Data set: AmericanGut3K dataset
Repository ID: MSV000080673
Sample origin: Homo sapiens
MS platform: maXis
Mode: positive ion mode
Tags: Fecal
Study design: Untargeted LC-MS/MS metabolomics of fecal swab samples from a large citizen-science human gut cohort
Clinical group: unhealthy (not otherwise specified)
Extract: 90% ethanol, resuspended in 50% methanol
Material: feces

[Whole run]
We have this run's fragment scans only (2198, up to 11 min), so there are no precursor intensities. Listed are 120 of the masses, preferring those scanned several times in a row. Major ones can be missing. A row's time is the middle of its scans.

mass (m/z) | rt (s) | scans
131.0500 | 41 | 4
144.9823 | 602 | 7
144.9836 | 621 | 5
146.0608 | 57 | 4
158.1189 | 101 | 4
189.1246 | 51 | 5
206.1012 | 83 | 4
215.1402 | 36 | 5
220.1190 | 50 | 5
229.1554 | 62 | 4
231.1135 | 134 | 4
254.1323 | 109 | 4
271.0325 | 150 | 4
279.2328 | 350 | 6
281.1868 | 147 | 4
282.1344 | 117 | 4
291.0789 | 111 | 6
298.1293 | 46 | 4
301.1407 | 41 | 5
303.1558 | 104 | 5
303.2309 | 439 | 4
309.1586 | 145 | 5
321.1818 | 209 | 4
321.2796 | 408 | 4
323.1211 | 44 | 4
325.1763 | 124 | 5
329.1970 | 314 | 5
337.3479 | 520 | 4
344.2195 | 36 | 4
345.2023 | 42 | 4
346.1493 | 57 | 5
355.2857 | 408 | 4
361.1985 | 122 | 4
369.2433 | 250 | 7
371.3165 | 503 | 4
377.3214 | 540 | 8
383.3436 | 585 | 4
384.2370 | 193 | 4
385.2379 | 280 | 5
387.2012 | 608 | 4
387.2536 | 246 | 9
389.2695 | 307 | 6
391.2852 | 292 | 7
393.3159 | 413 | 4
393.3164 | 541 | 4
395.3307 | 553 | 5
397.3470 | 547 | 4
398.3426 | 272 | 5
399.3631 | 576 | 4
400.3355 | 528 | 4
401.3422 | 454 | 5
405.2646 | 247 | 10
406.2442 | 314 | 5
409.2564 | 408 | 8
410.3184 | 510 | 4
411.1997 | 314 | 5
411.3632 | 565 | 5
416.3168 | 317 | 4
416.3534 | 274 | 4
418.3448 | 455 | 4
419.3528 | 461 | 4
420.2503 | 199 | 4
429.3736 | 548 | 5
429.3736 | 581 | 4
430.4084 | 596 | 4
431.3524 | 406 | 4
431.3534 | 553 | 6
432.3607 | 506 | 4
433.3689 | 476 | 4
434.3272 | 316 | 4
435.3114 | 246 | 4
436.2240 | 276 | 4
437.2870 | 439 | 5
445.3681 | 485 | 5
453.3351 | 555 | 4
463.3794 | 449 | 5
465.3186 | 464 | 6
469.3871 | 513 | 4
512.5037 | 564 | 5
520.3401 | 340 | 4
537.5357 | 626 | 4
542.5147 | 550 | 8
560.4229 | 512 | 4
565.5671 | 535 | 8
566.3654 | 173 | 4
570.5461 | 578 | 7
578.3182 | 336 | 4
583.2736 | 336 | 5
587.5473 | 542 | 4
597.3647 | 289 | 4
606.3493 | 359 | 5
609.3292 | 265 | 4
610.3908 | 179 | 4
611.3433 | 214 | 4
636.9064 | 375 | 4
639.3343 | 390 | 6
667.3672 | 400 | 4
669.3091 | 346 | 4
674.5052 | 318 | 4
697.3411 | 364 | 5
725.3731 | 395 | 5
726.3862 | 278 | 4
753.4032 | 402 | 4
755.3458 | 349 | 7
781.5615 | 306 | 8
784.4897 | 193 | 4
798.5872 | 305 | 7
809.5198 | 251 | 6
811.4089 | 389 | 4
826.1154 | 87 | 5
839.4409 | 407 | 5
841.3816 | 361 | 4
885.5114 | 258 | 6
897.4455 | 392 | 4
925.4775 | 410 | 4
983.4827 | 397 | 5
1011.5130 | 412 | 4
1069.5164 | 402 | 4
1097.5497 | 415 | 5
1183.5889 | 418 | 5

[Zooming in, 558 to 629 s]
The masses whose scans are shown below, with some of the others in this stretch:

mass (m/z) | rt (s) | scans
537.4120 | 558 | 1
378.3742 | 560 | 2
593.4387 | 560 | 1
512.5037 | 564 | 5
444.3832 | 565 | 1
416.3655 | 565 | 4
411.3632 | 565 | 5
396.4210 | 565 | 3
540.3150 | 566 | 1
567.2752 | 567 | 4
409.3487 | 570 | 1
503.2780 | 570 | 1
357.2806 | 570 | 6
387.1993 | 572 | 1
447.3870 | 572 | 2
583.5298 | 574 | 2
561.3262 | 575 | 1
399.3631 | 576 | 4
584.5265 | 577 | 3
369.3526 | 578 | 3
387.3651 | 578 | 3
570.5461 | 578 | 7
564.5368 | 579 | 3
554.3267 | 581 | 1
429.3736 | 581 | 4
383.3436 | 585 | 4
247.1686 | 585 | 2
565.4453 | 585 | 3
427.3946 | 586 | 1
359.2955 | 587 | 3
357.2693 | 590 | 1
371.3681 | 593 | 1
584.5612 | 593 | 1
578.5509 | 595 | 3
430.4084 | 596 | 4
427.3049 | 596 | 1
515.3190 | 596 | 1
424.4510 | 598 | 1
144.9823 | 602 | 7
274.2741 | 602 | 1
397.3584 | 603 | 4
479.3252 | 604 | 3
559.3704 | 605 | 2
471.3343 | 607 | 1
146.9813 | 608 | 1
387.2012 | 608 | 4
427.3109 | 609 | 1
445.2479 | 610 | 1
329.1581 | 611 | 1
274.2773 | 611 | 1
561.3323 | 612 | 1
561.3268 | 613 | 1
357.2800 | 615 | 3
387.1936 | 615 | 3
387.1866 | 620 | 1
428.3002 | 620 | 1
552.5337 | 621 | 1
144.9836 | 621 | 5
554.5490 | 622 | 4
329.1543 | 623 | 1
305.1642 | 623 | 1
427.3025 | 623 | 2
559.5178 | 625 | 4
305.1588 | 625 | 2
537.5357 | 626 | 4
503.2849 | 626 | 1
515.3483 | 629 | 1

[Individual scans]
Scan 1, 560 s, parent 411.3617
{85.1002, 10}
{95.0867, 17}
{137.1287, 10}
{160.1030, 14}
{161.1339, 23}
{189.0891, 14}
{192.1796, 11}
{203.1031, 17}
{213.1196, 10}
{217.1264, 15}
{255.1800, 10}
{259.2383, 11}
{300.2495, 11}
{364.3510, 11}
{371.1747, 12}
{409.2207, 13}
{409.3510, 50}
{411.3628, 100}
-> Tentative composition C29H47O+. This scan alone may not settle the call. Some main peaks are unassigned, so the spectrum may be mixed.

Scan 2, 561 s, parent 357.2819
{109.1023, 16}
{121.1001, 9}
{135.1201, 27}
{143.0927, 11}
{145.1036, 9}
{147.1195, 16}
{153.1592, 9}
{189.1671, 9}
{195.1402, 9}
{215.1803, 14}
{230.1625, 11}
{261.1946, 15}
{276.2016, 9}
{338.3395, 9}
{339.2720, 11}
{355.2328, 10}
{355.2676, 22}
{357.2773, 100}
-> Losses from the precursor: H2O to 339.2720. By mass alone: 143.0927 C5H11N4O+, 109.1023 C8H13+. No confident formula. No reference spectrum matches.

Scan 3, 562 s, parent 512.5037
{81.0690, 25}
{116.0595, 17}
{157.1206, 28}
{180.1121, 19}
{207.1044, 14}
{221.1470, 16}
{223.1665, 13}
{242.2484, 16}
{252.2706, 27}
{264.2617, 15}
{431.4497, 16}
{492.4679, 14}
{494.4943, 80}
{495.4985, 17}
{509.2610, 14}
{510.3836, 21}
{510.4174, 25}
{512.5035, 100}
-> A weak lead: Cer 32:0;O2, C32H65NO3, [M+H]+.

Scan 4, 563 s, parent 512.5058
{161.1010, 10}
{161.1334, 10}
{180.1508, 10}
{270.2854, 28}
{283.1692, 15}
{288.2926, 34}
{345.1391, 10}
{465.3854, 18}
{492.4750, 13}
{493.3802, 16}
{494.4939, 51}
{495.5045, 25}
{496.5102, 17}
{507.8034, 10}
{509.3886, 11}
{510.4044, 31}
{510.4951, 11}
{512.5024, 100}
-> By mass alone: 161.1334 C12H17+. No confident formula. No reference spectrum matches.

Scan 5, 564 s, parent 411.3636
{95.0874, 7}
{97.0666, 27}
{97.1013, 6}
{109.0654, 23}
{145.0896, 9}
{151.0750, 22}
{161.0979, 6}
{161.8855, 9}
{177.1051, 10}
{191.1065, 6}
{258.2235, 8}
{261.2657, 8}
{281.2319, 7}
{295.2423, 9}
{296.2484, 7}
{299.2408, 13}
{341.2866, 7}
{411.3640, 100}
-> The ion is C29H47O+. This scan alone may not settle the call.

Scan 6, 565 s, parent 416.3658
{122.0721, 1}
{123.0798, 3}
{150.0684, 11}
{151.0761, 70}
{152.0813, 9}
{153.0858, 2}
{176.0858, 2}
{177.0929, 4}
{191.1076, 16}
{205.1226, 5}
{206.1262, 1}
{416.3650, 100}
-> Tentative formulas, best first: C24H51NO2P+ 0.08. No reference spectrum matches.

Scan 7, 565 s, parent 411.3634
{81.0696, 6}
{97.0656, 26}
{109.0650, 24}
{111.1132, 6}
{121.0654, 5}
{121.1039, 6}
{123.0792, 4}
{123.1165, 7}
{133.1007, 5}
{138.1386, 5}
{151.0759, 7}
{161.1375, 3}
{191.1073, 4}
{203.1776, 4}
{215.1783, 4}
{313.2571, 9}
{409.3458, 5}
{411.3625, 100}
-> Tentative composition C29H47O+. This scan alone may not settle the call.

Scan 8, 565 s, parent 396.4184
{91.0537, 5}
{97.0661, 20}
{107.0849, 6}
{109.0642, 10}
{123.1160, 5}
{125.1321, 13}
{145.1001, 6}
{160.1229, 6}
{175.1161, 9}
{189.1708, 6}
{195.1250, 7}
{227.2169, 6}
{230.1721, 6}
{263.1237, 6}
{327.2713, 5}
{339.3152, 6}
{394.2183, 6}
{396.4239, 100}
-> Tentative composition C26H54NO+. This scan alone may not settle the call.

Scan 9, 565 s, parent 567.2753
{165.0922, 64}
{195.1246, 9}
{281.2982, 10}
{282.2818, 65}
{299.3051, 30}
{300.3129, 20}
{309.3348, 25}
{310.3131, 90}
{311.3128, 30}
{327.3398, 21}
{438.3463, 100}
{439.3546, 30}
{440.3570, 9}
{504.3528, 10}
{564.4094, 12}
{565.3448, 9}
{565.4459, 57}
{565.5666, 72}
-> Tentative composition C23H40N6NaO9+. The call may need more than this one scan. Some main peaks are unassigned, so the spectrum may be mixed.

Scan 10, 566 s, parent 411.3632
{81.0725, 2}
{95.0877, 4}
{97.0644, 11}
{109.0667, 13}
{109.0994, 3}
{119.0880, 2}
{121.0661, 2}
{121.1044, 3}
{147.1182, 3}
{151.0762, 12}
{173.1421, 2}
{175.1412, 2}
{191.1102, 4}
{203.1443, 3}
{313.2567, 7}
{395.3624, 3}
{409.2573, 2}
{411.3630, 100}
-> The ion is C29H47O+. This scan alone may not settle the call.

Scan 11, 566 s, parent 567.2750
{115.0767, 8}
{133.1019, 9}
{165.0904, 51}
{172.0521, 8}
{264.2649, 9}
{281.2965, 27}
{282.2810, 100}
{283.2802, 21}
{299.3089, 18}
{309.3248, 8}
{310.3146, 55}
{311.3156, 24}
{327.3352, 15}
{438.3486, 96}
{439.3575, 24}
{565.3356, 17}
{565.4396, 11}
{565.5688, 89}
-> By mass alone: 133.1019 C10H13+, 115.0767 C6H11O2+. No confident formula. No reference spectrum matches.

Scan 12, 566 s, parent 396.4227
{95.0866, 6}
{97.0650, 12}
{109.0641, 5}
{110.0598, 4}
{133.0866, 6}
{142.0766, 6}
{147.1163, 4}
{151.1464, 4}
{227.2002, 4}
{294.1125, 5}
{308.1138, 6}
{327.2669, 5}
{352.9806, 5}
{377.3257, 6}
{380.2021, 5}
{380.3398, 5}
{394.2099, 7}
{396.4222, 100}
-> Tentative composition C26H54NO+. This scan alone may not settle the call.

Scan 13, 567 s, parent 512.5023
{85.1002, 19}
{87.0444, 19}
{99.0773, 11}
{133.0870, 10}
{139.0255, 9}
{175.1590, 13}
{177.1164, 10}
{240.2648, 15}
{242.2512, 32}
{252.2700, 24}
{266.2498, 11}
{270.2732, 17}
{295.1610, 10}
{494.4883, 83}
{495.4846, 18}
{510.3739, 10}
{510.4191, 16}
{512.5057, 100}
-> Tentative composition C32H66NO3+.

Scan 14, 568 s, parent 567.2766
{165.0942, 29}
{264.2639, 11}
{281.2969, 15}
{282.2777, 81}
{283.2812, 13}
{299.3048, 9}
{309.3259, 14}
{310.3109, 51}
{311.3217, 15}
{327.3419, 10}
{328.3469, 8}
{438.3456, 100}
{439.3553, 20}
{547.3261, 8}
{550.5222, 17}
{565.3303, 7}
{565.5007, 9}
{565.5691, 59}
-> Tentative composition C23H40N6NaO9+. The call may need more than this one scan. Some main peaks are unassigned, so the spectrum may be mixed.

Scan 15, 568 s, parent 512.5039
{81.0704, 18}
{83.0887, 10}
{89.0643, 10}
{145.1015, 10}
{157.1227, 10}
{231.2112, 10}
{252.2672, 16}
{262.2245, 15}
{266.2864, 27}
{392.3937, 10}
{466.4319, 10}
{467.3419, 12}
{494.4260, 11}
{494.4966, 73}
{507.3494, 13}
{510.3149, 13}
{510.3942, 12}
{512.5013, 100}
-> Losses from the precursor: H2O to 494.4966. Tentative formulas, best first: C32H66NO3+ 0.86. Top candidate: [M+H]+ of C32H65NO3. If C32H66NO3+: assigned ions: 494.4966 C32H64NO2+, 266.2864 C18H36N+, 231.2112 C17H27+, 157.1227 C9H17O2+, 145.1015 C11H13+, 81.0704 C6H9+. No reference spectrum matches.

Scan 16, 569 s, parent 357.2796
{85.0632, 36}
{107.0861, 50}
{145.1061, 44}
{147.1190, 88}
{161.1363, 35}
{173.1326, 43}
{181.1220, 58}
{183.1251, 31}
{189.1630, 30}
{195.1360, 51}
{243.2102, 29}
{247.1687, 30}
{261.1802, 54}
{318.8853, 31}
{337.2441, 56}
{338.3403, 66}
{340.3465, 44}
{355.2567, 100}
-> By mass alone: 107.0861 C8H11+. No confident formula. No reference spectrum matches.

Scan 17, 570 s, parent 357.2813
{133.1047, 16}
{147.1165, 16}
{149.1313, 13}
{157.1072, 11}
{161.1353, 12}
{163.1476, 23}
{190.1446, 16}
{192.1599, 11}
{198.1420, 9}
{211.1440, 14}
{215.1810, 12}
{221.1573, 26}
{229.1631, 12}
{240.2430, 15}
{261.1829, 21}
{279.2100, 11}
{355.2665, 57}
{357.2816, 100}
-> The ion is C24H37O2+. This scan alone may not settle the call.

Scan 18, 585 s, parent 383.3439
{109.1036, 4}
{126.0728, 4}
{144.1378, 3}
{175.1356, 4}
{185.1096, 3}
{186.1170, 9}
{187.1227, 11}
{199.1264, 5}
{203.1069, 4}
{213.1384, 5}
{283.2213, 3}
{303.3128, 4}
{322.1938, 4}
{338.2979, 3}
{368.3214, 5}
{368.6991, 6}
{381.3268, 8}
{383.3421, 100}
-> Tentative composition C26H43N2+. This scan alone may not settle the call.

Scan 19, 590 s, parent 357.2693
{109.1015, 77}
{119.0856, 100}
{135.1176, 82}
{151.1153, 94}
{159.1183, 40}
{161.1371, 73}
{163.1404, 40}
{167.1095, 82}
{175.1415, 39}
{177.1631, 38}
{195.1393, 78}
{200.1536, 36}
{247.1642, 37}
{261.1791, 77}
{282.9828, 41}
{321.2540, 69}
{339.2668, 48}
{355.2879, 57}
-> By mass alone: 135.1176 C10H15+, 119.0856 C9H11+, 109.1015 C8H13+. No confident formula. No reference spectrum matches.

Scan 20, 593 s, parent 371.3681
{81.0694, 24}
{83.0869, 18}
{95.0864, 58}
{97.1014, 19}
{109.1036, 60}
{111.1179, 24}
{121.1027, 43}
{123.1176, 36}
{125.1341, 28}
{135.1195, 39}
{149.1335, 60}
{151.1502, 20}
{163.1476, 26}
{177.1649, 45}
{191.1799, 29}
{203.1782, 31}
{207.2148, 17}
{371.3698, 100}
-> The ion is C27H47+. Confidence 1.00. Likely class: Steroids and steroid derivatives.
Peak formulas, by exact mass: m/z 371.3698 C27H47+ precursor | m/z 191.1799 C14H23+ | m/z 177.1649 C13H21+ | m/z 149.1335 C11H17+ | m/z 125.1341 C9H17+ | m/z 123.1176 C9H15+ | m/z 121.1027 C9H13+ | m/z 111.1179 C8H15+ | m/z 97.1014 C7H13+ | m/z 95.0864 C7H11+ | m/z 83.0869 C6H11+ | m/z 81.0694 C6H9+

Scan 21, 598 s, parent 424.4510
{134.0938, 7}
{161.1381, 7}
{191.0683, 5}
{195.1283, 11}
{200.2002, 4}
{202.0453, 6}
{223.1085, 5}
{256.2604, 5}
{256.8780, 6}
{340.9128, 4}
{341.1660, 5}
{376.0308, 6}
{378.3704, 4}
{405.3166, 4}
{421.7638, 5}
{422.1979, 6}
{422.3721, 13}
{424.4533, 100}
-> Tentative composition C28H58NO+. This scan alone may not settle the call.

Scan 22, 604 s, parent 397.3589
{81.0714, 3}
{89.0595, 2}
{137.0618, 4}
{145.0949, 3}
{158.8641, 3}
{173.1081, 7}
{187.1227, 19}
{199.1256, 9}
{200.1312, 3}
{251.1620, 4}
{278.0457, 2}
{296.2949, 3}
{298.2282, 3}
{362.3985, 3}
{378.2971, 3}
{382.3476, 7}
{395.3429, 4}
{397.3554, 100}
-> By mass alone: 173.1081 C11H13N2+, 89.0595 C4H9O2+. No confident formula. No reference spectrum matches.

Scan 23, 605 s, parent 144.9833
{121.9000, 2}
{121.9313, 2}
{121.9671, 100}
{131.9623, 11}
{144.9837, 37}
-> Reads as inorganic or metal-containing ion. Confidence 0.80.

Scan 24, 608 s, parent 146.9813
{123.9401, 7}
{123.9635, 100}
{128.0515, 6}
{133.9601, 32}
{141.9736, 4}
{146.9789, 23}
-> Reads as inorganic or metal-containing ion. Confidence 0.65.

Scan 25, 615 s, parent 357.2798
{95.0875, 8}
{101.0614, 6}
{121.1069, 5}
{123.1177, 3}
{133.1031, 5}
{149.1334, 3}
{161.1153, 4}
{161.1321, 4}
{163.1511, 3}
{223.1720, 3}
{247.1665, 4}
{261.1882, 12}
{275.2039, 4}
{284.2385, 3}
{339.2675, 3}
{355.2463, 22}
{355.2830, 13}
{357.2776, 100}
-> By mass alone: 149.1334 C11H17+, 123.1177 C9H15+. No confident formula. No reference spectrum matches.

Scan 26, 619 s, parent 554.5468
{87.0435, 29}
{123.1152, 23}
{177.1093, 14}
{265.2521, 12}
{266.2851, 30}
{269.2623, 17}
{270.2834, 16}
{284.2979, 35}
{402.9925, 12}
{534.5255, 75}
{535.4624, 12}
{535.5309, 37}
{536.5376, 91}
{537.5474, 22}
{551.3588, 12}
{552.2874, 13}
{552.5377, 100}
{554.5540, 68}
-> Losses from the precursor: H2O to 536.5376. By mass alone: 87.0435 C4H7O2+. No confident formula. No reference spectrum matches.

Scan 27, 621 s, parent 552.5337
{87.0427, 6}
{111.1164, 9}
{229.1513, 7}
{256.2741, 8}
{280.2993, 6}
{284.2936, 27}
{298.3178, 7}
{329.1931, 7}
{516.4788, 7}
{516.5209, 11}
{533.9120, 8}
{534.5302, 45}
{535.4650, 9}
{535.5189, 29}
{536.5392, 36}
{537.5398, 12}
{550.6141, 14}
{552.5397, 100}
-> Probably Cer 35:1;O2, C35H69NO3, as [M+H]+.

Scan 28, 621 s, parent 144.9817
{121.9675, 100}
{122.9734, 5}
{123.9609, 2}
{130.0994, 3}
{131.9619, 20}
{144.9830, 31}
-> Reads as inorganic or metal-containing ion. Confidence 0.80.

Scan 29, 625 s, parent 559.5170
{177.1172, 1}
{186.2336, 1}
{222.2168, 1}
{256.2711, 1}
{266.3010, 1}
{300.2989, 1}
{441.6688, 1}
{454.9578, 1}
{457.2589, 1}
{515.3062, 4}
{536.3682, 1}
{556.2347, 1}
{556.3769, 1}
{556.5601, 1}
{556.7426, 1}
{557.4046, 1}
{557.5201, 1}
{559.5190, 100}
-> Tentative composition C34H68N2NaO2+. This ion alone may not settle the call.

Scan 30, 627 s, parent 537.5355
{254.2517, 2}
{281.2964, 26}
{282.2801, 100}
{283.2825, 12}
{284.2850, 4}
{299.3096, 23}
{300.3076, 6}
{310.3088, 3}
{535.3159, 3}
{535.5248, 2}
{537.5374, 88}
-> C34H69N2O2+; most likely C34H68N2O2 as [M+H]+. No structure assigned. This scan alone may not settle the call. Confidence 0.93.
Structure candidates for C34H68N2O2 [M+H]+, most likely first: N-[2-(hexadecanoylamino)ethyl]hexadecanamide, CCCCCCCCCCCCCCCC(=O)NCCNC(=O)CCCCCCCCCCCCCCC (0.45) | not listed (0.55)
Peak formulas, by exact mass: m/z 537.5374 C34H69N2O2+ precursor | m/z 282.2801 C18H36NO+ | m/z 281.2964 C18H37N2+

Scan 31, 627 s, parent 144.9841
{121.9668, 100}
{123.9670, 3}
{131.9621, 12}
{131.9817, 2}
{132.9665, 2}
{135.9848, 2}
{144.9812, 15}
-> Reads as inorganic or metal-containing ion. Confidence 0.80.

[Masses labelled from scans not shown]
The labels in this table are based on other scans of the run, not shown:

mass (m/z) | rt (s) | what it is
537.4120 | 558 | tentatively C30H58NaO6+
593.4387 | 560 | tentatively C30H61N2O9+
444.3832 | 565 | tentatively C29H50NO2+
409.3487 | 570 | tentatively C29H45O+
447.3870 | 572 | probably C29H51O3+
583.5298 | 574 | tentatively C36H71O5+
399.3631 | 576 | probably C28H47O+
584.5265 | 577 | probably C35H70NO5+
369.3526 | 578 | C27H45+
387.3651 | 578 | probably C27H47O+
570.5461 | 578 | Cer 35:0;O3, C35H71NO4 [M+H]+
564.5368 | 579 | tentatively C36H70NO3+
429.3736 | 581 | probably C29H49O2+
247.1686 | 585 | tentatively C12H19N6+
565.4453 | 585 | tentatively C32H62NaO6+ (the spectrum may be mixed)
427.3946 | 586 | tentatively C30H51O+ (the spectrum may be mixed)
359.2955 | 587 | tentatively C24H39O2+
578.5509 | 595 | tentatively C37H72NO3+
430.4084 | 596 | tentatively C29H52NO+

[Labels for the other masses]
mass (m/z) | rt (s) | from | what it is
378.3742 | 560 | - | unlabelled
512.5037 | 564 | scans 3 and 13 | tentatively Cer 32:0;O2, C32H65NO3 [M+H]+
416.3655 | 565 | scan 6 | unlabelled
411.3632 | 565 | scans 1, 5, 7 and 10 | tentatively C29H47O+ (the spectrum may be mixed)
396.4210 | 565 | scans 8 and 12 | tentatively C26H54NO+
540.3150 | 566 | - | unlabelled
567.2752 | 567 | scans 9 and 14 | tentatively C23H40N6NaO9+ (the spectrum may be mixed)
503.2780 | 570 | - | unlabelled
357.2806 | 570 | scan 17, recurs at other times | probably C24H37O2+ (perhaps background, or a peak's tail)
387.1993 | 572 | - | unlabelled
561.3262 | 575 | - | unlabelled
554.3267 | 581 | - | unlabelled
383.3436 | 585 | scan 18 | tentatively C26H43N2+
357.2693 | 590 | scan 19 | unlabelled
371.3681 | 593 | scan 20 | C27H47+
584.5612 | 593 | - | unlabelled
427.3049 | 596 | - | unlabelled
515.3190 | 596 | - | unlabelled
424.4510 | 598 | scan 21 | tentatively C28H58NO+
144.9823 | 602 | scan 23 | probably an inorganic or metal-containing ion
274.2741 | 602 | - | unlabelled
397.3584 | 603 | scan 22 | unlabelled
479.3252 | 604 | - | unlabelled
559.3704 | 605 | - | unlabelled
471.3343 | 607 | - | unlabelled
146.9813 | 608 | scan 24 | probably an inorganic or metal-containing ion
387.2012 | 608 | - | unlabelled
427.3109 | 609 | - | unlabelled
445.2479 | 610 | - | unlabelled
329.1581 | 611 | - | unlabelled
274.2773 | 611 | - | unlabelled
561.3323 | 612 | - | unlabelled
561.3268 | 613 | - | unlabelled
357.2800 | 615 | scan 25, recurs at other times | unlabelled (perhaps background, or a peak's tail)
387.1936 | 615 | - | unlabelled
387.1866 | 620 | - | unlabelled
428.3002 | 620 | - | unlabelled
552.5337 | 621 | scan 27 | likely Cer 35:1;O2, C35H69NO3 [M+H]+
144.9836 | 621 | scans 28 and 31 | probably an inorganic or metal-containing ion
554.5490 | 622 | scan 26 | unlabelled
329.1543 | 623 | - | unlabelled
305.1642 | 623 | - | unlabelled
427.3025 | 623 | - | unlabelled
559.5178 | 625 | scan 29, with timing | probably [M+Na]+ of the molecule that gives 537.5357 (C34H68N2O2)
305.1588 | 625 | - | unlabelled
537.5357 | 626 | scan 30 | probably C34H68N2O2 [M+H]+
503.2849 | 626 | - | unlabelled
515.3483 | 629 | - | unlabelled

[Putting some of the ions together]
- At 626 s, 2 masses probably come from one molecule, C34H68N2O2: 537.5357 [M+H]+ and 559.5178 [M+Na]+.